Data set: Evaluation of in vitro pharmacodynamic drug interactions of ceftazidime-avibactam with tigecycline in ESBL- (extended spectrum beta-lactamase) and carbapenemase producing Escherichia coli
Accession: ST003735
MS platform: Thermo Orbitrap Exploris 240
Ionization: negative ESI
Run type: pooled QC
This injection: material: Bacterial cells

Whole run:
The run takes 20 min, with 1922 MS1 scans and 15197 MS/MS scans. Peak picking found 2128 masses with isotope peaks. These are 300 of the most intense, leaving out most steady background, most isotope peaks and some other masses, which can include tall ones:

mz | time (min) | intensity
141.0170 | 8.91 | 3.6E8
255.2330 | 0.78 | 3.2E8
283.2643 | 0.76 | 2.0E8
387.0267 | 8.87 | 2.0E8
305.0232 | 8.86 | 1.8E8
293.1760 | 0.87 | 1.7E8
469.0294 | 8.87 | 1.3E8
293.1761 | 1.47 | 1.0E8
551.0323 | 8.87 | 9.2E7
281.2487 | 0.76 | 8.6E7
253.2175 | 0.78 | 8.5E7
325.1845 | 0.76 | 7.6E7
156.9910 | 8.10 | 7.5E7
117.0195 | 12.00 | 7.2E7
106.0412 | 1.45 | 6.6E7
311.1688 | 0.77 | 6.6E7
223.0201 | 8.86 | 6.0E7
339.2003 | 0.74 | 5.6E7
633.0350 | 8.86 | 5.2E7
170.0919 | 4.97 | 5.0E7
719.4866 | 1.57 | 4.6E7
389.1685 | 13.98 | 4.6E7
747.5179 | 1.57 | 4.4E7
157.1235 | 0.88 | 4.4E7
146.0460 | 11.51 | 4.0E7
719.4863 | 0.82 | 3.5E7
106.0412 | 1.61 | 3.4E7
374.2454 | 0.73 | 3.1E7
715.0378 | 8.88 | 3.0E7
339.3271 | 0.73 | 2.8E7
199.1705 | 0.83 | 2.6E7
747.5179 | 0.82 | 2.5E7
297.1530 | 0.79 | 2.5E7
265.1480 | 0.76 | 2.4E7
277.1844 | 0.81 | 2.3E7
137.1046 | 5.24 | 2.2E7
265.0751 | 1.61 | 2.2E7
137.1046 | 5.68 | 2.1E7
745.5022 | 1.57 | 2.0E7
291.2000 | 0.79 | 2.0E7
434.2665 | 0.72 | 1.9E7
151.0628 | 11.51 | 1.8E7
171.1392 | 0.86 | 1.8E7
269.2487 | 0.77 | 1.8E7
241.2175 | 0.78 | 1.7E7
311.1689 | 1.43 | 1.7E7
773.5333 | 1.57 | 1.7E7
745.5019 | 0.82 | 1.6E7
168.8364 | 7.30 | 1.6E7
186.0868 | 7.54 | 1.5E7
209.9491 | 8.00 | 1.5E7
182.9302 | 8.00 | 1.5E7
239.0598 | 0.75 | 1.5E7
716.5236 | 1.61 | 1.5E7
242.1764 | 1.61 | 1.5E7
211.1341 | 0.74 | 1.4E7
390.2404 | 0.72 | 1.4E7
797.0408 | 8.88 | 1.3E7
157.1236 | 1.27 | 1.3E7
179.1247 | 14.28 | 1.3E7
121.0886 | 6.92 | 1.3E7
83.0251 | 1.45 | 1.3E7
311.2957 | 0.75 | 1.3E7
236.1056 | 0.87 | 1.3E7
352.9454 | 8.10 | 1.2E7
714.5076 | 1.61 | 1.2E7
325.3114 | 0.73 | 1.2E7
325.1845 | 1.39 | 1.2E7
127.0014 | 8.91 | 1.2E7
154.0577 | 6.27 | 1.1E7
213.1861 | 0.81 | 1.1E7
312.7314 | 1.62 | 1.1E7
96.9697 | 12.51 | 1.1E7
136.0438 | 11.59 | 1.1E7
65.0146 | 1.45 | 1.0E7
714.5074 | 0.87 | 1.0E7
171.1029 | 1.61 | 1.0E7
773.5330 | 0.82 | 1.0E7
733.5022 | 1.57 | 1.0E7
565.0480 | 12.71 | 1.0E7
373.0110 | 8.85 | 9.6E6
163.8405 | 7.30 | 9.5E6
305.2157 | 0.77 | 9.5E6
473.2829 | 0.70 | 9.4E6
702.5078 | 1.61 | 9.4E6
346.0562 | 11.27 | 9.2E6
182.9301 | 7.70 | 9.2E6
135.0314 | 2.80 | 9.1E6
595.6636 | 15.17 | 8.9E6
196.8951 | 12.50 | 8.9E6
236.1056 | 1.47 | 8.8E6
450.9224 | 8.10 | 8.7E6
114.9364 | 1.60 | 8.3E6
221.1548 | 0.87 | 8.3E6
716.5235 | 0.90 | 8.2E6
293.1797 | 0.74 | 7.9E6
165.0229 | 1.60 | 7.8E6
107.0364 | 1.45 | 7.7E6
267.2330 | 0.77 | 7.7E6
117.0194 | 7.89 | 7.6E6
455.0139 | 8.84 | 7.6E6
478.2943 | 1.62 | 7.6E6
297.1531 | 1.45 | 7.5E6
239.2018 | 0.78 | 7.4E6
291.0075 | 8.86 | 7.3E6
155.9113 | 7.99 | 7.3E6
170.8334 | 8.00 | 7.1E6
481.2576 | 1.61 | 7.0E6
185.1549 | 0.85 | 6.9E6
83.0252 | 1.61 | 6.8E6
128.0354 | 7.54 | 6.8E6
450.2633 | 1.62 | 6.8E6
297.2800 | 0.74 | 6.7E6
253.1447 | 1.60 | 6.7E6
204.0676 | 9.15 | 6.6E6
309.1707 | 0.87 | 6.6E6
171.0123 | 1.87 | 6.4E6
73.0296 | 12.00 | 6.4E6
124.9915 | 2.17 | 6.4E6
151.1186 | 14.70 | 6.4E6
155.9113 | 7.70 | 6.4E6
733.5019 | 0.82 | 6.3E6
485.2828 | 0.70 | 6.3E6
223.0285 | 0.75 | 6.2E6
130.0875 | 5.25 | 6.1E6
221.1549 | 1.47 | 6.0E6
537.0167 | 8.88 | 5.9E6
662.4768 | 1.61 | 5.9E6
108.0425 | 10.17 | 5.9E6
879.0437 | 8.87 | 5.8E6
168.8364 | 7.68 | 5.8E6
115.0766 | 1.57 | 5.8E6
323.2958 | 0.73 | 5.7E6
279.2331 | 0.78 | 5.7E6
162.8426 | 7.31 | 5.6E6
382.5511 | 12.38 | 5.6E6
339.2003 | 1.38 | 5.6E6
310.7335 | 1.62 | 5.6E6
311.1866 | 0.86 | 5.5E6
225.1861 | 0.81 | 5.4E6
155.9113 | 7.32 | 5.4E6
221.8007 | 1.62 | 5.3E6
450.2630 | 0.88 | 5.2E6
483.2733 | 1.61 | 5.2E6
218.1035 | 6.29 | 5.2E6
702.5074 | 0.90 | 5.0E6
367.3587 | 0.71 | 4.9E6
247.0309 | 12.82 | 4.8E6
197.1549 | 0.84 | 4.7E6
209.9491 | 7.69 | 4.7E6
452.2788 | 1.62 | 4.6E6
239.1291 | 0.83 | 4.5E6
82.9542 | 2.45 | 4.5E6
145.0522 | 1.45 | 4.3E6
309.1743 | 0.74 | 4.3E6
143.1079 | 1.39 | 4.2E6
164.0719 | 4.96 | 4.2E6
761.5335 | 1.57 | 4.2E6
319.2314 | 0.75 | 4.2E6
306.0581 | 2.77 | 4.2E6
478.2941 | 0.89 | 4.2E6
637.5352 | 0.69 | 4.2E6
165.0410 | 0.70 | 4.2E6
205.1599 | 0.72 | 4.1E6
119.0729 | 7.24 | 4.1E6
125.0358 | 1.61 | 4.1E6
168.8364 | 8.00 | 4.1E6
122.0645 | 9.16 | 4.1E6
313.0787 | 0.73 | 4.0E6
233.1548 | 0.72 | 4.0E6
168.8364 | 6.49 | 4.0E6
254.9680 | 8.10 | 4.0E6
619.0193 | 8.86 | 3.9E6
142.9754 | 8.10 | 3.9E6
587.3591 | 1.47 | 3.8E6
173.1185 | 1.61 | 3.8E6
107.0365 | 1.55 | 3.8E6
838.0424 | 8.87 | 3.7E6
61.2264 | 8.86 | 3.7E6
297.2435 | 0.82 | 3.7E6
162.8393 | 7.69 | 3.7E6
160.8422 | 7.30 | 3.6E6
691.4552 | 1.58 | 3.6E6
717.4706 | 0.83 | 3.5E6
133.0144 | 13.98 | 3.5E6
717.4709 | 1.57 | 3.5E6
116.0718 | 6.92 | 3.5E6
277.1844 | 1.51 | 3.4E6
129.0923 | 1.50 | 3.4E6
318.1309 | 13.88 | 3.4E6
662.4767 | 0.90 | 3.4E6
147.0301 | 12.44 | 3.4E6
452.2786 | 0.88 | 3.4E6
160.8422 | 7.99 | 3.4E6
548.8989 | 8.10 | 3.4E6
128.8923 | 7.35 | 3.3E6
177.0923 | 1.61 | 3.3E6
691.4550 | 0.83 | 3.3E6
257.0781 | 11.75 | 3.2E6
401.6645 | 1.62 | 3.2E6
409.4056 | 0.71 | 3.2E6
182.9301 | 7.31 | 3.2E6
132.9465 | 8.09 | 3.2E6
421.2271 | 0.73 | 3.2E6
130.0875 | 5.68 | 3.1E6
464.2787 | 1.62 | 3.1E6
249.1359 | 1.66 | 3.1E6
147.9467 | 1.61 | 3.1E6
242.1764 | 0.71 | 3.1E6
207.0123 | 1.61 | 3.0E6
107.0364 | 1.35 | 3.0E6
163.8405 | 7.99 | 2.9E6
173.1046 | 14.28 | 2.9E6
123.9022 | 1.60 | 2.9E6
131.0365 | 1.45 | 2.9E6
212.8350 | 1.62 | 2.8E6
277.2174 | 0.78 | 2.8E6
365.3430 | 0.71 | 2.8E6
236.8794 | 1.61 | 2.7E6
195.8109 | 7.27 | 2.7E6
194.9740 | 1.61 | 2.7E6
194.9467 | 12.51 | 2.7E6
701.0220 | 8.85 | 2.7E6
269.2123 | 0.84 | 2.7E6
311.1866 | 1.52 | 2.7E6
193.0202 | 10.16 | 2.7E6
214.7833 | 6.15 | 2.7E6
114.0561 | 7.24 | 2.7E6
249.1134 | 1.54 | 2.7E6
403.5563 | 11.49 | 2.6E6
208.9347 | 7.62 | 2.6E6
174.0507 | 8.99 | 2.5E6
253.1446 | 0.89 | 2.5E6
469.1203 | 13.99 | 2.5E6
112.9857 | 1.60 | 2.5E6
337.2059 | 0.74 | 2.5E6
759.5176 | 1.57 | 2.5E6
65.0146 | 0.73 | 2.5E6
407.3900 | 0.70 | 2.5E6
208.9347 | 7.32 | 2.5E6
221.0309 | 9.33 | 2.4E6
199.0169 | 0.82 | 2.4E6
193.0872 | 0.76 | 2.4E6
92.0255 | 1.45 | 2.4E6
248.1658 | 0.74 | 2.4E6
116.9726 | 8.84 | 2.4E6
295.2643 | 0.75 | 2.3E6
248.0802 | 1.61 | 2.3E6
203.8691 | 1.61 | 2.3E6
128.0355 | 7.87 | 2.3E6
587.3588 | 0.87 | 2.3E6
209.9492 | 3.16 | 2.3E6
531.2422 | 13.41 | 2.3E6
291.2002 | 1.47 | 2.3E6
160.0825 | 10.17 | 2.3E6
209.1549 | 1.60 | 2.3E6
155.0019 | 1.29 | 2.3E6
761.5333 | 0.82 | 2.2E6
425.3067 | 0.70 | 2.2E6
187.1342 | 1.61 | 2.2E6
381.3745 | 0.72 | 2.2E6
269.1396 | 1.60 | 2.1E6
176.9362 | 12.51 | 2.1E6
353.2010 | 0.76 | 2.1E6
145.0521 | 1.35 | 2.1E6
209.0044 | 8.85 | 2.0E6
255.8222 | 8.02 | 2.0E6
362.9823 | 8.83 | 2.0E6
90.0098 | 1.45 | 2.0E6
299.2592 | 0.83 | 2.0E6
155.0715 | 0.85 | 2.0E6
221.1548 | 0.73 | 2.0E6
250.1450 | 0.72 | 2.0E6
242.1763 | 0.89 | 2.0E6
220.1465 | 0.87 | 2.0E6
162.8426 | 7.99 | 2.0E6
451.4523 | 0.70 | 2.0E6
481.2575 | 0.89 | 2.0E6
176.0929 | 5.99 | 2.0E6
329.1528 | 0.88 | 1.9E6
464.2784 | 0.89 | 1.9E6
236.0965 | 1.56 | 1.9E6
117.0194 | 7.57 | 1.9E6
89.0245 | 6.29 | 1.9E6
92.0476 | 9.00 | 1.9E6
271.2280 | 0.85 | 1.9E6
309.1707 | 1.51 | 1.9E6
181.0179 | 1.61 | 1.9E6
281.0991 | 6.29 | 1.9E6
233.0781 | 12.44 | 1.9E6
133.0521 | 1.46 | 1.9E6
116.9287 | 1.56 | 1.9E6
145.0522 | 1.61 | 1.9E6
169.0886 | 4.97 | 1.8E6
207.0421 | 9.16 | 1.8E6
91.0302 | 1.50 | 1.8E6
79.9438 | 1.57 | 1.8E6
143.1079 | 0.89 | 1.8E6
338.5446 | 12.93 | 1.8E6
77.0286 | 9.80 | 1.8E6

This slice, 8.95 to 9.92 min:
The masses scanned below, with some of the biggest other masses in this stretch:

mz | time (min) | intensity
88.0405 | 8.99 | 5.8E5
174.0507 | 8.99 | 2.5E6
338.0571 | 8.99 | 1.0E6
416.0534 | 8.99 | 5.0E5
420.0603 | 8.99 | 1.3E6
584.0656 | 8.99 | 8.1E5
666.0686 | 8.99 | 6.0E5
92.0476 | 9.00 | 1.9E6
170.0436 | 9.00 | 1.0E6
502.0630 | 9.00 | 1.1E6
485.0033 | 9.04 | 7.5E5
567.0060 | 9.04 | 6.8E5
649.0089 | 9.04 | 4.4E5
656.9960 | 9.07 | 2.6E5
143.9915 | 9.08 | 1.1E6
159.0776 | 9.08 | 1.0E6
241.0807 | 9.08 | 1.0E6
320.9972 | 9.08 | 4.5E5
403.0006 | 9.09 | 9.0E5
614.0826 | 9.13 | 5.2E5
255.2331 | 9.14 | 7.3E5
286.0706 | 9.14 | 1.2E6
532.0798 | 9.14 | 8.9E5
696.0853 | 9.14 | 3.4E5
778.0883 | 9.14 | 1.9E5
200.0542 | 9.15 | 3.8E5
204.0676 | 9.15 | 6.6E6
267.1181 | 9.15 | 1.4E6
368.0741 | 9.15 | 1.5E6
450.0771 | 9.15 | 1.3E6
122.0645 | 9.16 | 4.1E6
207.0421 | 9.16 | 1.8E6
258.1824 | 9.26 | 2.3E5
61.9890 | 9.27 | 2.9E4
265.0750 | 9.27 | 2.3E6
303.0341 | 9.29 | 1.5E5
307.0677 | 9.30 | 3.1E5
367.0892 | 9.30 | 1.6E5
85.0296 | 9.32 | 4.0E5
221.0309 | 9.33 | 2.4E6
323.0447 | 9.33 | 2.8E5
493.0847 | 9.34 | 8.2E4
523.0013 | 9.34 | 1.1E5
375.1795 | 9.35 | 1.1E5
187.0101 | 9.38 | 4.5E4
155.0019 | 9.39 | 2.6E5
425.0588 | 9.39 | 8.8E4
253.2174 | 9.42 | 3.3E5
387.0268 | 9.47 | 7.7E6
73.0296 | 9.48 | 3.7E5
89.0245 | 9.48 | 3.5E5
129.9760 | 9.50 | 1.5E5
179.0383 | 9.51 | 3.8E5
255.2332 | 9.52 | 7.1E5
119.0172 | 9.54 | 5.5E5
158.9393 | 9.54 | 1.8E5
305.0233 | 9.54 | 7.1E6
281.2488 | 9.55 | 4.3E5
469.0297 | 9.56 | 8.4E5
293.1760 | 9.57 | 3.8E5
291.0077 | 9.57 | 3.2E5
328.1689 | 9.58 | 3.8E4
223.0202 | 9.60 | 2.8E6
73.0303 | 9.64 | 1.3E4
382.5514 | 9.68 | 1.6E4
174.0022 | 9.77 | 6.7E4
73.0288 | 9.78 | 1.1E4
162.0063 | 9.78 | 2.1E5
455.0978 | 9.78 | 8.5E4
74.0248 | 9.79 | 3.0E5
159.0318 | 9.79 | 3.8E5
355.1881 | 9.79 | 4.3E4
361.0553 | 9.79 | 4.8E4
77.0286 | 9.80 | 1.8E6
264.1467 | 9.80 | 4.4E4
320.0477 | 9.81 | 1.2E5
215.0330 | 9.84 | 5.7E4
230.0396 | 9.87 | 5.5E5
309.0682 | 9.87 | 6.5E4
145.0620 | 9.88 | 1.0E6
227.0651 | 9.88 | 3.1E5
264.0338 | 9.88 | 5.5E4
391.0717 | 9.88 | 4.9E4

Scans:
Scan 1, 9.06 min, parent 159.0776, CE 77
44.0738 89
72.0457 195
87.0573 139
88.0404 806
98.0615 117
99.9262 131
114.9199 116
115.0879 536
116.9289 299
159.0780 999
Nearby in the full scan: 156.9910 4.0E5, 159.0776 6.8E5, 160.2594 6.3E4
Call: Likely alanyl-L-alanine, CC(N)C(=O)NC(C)C(=O)O or a close isomer (C6H12N2O3, [M-H]-). (p = 0.83). Class: Carboxylic acids and derivatives.
Peak formulas, by exact mass: 159.0780 precursor; 115.0879 C5H11N2O- loss of CO2; 98.0615 C5H8NO- loss of CH3NO2; 88.0404 C3H6NO2- loss of C3H5NO; 87.0573 C3H7N2O- loss of C3H4O2; 72.0457 C3H6NO- loss of C3H5NO2

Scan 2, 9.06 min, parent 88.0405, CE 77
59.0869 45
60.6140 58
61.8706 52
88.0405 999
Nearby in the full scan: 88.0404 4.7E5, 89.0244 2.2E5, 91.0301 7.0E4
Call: The ion is C3H6NO2-. This scan alone may not settle the call.

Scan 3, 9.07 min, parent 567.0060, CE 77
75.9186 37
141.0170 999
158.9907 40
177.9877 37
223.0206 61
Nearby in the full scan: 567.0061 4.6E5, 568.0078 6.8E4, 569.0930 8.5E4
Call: Likely salt cluster ion: C12H21O16PNa5-. This scan alone may not settle the call. (p = 0.74)

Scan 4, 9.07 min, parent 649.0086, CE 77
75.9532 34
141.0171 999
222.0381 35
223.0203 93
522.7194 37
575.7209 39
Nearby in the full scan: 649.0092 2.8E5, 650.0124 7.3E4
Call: Likely salt cluster ion: C14H24O18PNa6-. This scan alone may not settle the call. (p = 0.86)

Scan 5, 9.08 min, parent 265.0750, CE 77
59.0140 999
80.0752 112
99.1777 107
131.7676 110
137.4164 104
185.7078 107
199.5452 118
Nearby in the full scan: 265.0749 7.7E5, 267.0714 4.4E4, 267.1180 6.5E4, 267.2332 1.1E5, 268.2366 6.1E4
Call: The ion is C10H17O6S-. This scan alone may not settle the call. (p = 0.91).
Peak formulas, by exact mass: 59.0140 C2H3O2-

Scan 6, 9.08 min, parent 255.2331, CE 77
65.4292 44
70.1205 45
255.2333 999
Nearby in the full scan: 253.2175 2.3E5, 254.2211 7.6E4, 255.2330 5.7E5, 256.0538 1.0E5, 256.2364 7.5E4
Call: Best ion formula, uncertain: C16H31O2-. This scan alone may not settle the call.

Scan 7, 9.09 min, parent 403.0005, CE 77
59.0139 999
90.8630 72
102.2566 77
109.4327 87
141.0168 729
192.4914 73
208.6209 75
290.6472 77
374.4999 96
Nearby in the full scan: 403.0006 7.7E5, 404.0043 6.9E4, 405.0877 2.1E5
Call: Likely salt cluster ion: C10H15O10Na3K-. This scan alone may not settle the call. (p = 0.95)

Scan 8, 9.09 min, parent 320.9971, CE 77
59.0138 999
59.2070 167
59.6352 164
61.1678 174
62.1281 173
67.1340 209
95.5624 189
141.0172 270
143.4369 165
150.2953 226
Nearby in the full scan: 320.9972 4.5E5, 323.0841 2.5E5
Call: Likely salt cluster ion: C8H12O8Na2K-. (p = 0.97)

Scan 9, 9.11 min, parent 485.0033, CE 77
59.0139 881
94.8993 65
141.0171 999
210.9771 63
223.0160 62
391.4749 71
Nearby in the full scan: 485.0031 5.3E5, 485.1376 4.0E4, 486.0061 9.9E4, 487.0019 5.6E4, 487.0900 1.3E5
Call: Likely salt cluster ion: C12H18O12Na4K-. (p = 0.81)

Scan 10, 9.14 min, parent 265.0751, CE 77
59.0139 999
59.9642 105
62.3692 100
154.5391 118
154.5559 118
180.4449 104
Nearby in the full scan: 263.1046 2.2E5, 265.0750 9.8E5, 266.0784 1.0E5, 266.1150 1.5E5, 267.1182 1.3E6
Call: The ion is C10H17O6S-. This scan alone may not settle the call. (p = 0.91).
Peak formulas, by exact mass: 59.0139 C2H3O2-

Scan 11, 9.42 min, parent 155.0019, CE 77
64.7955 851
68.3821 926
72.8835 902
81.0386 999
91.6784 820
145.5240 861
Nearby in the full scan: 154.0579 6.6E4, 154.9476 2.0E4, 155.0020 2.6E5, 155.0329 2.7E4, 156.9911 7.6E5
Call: Best ion formula, uncertain: C3H7O5S-. This scan alone may not settle the call. Some main peaks are unassigned, so the spectrum may be mixed.

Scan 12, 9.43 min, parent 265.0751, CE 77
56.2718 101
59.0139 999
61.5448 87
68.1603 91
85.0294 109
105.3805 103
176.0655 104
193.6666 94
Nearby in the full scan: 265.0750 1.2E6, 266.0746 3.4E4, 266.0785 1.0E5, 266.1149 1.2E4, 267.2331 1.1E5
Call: Best ion formula, uncertain: C10H17O6S-. (p = 0.62).
Peak formulas, by exact mass: 85.0294 C4H5O2-; 59.0139 C2H3O2-

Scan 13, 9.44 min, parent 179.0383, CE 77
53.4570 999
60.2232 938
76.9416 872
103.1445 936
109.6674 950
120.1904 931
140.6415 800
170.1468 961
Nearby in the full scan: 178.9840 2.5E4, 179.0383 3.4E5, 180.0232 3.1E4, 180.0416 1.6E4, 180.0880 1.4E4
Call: Best ion formula, uncertain: C6H11O4S-. This scan alone may not settle the call. Some main peaks are unassigned, so the spectrum may be mixed.

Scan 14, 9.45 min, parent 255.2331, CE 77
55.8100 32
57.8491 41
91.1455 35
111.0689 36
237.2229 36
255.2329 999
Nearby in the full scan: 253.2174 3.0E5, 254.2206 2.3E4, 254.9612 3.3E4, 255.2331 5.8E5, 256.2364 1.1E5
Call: Best ion formula, uncertain: C16H31O2-. This scan alone may not settle the call.

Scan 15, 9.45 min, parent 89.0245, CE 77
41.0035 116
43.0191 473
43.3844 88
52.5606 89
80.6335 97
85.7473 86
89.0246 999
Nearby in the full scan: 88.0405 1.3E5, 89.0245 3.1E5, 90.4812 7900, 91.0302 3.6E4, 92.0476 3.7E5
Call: The ion is C3H5O3-. (p = 1.00).
Peak formulas, by exact mass: 89.0246 precursor; 43.0191 C2H3O- loss of CH2O2; 41.0035 C2HO- loss of CH4O2

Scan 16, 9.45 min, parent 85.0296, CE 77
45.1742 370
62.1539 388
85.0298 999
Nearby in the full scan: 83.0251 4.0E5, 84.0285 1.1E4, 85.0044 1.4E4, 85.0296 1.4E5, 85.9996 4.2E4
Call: The ion is C4H5O2-. This scan alone may not settle the call.

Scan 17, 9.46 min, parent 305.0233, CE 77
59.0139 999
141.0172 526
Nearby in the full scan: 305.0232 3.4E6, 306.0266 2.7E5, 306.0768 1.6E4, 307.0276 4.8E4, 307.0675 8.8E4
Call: Likely salt cluster ion: C8H12O8Na3-. This scan alone may not settle the call. (p = 0.95)

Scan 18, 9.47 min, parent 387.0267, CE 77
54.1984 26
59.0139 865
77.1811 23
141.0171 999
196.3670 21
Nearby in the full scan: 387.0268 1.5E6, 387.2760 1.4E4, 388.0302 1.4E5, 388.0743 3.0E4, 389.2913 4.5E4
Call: Likely salt cluster ion: C10H15O10Na4-. (p = 0.95)

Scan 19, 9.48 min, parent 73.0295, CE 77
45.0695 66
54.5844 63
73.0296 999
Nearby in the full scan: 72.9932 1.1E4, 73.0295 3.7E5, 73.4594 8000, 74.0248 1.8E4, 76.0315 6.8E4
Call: The ion is C3H5O2-. This scan alone may not settle the call.

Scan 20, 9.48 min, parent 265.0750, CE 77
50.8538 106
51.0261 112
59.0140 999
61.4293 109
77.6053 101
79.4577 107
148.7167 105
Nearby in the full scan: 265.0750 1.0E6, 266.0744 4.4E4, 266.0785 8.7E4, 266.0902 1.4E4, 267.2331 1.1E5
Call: Best ion formula, uncertain: C10H17O6S-. This scan alone may not settle the call. (p = 0.82).
Peak formulas, by exact mass: 59.0140 C2H3O2-

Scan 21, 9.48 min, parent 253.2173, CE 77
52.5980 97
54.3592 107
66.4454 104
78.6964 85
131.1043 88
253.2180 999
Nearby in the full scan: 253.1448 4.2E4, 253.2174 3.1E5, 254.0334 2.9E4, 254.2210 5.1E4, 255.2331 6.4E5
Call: The ion is C16H29O2-. This scan alone may not settle the call.

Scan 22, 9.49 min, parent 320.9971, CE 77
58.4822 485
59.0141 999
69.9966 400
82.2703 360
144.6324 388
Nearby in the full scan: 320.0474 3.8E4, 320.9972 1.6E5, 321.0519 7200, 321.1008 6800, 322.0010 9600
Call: Likely salt cluster ion: C8H12O8Na2K-. This scan alone may not settle the call. (p = 0.95)

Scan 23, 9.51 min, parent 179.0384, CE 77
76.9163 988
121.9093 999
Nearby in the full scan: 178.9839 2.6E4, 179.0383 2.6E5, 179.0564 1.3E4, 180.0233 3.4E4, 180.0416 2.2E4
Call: Best ion formula, uncertain: C6H11O4S-. Another ion of the same compound would help confirm this. Some main peaks are unassigned, so the spectrum may be mixed.

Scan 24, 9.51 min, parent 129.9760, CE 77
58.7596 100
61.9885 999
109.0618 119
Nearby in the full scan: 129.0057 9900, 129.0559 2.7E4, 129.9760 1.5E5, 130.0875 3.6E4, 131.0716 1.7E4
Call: Likely salt cluster ion: CHNO5Na-. This scan alone may not settle the call. (p = 0.95)

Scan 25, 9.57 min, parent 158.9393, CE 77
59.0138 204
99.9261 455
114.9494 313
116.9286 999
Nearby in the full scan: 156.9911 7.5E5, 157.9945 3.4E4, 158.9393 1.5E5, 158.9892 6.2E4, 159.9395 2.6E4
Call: Reads as inorganic or metal-containing ion. (p = 0.80)

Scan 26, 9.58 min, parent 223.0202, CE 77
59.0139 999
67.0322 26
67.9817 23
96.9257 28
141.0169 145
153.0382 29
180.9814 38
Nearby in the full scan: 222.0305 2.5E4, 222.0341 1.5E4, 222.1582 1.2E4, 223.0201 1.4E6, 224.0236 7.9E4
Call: Likely salt cluster ion: C6H9O6Na2-. (p = 0.97)

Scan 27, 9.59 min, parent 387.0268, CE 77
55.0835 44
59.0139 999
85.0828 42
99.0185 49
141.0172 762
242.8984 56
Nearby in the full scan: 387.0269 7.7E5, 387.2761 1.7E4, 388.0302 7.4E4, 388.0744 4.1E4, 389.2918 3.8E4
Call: Likely salt cluster ion: C10H15O10Na4-. (p = 0.83)

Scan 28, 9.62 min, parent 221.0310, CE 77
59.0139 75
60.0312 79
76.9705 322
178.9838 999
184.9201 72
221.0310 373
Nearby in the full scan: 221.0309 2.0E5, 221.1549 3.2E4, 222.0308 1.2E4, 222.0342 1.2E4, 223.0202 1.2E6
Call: Reads as inorganic or metal-containing ion. (p = 0.80)

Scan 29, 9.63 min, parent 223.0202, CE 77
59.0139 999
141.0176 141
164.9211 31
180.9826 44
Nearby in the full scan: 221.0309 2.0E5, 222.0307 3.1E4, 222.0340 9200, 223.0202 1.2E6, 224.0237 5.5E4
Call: Likely salt cluster ion: C6H9O6Na2-. (p = 0.97)

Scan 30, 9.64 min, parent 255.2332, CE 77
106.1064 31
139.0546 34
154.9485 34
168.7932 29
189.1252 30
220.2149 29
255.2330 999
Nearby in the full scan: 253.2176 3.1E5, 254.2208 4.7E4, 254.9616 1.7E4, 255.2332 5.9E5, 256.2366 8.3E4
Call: Best ion formula, uncertain: C16H31O2-.

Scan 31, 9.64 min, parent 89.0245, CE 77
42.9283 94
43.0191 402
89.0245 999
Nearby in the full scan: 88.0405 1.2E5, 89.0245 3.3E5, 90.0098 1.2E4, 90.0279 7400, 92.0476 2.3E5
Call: The ion is C3H5O3-. This scan alone may not settle the call. (p = 0.98).
Peak formulas, by exact mass: 89.0245 precursor; 43.0191 C2H3O- loss of CH2O2

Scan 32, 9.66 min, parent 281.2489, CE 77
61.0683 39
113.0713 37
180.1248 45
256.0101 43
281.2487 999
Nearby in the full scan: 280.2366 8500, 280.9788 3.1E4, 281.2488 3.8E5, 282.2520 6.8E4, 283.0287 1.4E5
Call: The ion is C18H33O2-.

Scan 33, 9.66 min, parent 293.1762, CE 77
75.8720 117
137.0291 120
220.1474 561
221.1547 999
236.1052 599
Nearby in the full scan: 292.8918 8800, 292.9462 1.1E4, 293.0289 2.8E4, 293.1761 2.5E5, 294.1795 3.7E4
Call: Candidate ion formulas, none certain: C17H25O4-, score 0.90.

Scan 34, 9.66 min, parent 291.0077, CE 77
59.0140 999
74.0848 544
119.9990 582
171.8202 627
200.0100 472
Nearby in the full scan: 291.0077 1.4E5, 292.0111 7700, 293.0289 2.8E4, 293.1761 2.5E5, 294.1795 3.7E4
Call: Best ion formula, uncertain: C7H14Cl2N2O4P-.

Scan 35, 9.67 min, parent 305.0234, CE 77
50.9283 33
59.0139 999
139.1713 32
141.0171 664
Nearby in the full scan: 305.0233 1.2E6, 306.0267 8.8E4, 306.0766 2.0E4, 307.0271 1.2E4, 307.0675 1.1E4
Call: Likely salt cluster ion: C8H12O8Na3-. This scan alone may not settle the call. (p = 0.95)

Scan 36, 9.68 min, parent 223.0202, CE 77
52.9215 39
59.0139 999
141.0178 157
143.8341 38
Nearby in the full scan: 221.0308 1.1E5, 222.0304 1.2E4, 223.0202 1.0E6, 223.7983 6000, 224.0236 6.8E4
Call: Likely salt cluster ion: C6H9O6Na2-. This scan alone may not settle the call. (p = 0.95)

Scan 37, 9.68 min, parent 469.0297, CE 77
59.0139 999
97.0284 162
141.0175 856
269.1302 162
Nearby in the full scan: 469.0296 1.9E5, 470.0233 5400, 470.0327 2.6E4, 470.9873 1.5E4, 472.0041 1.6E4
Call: Likely salt cluster ion: C12H18O12Na5-. This scan alone may not settle the call. (p = 0.90)

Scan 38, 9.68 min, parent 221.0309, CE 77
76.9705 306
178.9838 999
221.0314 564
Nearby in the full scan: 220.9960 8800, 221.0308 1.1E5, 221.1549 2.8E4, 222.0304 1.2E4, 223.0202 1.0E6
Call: Reads as inorganic or metal-containing ion. (p = 0.80)

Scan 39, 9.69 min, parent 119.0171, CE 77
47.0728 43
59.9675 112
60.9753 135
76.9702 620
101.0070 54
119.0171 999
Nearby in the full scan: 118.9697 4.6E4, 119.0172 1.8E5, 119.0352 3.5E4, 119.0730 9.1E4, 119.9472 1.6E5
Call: Best ion formula, uncertain: C4H7O2S-. (p = 0.51) Class: Sulfonyls. The spectrum may be mixed.
Peak formulas, by exact mass: 119.0171 precursor; 101.0070 C4H5OS- loss of H2O; 76.9702 CHO2S- loss of C3H6; 60.9753 CHOS- loss of C3H6O

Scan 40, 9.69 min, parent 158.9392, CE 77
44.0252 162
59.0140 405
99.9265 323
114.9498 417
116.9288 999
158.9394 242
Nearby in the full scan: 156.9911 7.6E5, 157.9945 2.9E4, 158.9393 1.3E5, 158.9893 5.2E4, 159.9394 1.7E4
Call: Reads as inorganic or metal-containing ion. (p = 0.80)

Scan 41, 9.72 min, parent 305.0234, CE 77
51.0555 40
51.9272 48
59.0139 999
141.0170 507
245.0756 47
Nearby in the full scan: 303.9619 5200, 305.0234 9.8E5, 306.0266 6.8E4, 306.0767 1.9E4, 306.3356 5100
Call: Likely salt cluster ion: C8H12O8Na3-. This scan alone may not settle the call. (p = 0.95)

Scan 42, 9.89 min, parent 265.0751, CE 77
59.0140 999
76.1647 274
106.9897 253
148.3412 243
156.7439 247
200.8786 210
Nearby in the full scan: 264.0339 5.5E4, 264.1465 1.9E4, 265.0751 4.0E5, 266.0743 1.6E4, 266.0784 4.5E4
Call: Best ion formula, uncertain: C10H17O6S-. This scan alone may not settle the call. Some main peaks are unassigned, so the spectrum may be mixed.

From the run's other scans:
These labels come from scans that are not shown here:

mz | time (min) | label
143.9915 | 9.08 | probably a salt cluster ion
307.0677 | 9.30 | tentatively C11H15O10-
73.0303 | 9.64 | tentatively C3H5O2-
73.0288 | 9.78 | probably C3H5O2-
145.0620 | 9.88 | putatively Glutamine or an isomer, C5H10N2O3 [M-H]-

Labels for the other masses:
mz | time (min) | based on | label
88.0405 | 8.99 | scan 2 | probably C3H6NO2-
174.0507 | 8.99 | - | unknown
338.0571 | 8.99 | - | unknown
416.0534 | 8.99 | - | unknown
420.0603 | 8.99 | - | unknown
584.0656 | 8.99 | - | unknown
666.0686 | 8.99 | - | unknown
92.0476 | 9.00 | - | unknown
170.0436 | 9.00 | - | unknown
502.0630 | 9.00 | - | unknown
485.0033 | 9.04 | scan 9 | probably a salt cluster ion
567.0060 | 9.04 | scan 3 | probably a salt cluster ion
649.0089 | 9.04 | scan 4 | probably a salt cluster ion
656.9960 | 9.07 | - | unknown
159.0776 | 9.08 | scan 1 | likely alanyl-L-alanine or an isomer, C6H12N2O3 [M-H]-
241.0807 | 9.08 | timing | probably [M-H+CH3COONa]- of the molecule that gives 159.0776 (likely alanyl-L-alanine or an isomer)
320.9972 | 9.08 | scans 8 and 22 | probably a salt cluster ion
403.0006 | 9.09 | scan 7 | probably a salt cluster ion
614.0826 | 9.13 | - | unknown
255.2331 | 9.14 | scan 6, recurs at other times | tentatively C16H31O2- (perhaps background, or a peak's tail)
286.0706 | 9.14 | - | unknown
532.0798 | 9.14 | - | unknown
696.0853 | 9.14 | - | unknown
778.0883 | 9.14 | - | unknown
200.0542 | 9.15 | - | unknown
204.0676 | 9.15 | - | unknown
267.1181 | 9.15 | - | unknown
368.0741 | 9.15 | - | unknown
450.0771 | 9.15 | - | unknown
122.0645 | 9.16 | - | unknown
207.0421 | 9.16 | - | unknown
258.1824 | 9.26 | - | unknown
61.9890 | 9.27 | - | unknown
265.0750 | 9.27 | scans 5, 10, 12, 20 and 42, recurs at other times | probably C10H17O6S- (perhaps background, or a peak's tail)
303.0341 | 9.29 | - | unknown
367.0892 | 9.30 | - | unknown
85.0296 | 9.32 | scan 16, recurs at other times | probably C4H5O2- (perhaps background, or a peak's tail)
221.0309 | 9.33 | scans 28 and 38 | probably an inorganic or metal-containing ion
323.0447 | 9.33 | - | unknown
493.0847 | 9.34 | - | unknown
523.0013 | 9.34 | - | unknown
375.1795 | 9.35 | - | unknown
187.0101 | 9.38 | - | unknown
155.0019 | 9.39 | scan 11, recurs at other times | tentatively C3H7O5S- (the spectrum may be mixed) (perhaps background, or a peak's tail)
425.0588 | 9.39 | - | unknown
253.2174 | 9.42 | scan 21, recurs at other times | probably C16H29O2- (perhaps background, or a peak's tail)
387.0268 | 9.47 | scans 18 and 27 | probably a salt cluster ion
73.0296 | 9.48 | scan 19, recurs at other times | probably C3H5O2- (perhaps background, or a peak's tail)
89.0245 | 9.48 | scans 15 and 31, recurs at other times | C3H5O3- (perhaps background, or a peak's tail)
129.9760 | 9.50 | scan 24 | probably a salt cluster ion
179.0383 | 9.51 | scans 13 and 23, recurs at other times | tentatively C6H11O4S- (the spectrum may be mixed) (perhaps background, or a peak's tail)
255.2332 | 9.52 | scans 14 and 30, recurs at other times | tentatively C16H31O2- (perhaps background, or a peak's tail)
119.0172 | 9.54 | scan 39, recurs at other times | tentatively C4H7O2S- (the spectrum may be mixed) (perhaps background, or a peak's tail)
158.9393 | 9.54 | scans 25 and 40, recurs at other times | probably an inorganic or metal-containing ion (perhaps background, or a peak's tail)
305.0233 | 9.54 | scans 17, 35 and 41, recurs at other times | probably a salt cluster ion (perhaps background, or a peak's tail)
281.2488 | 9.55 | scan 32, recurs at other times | probably C18H33O2- (perhaps background, or a peak's tail)
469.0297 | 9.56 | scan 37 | probably a salt cluster ion
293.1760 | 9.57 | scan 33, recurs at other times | unknown (perhaps background, or a peak's tail)
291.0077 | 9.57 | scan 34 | tentatively C7H14Cl2N2O4P-
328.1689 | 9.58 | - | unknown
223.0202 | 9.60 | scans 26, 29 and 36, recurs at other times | probably a salt cluster ion (perhaps background, or a peak's tail)
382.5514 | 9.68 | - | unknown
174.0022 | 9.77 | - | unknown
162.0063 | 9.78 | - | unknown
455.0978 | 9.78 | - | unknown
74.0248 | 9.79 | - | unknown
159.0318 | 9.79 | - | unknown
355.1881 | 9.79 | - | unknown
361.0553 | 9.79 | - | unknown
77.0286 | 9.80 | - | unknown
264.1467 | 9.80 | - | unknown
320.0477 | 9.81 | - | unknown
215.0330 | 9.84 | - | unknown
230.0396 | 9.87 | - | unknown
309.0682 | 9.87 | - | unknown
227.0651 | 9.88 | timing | probably [M-H+CH3COONa]- of the molecule that gives 145.0620 (putatively Glutamine or an isomer)
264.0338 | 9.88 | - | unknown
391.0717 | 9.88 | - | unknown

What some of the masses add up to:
- At 9.08 min, 2 masses probably come from one molecule, likely alanyl-L-alanine or an isomer (C6H12N2O3): 159.0776 [M-H]- and 241.0807 [M-H+CH3COONa]-.
- At 9.88 min, 2 masses probably come from one molecule, putatively Glutamine or an isomer (C5H10N2O3): 145.0620 [M-H]- and 227.0651 [M-H+CH3COONa]-.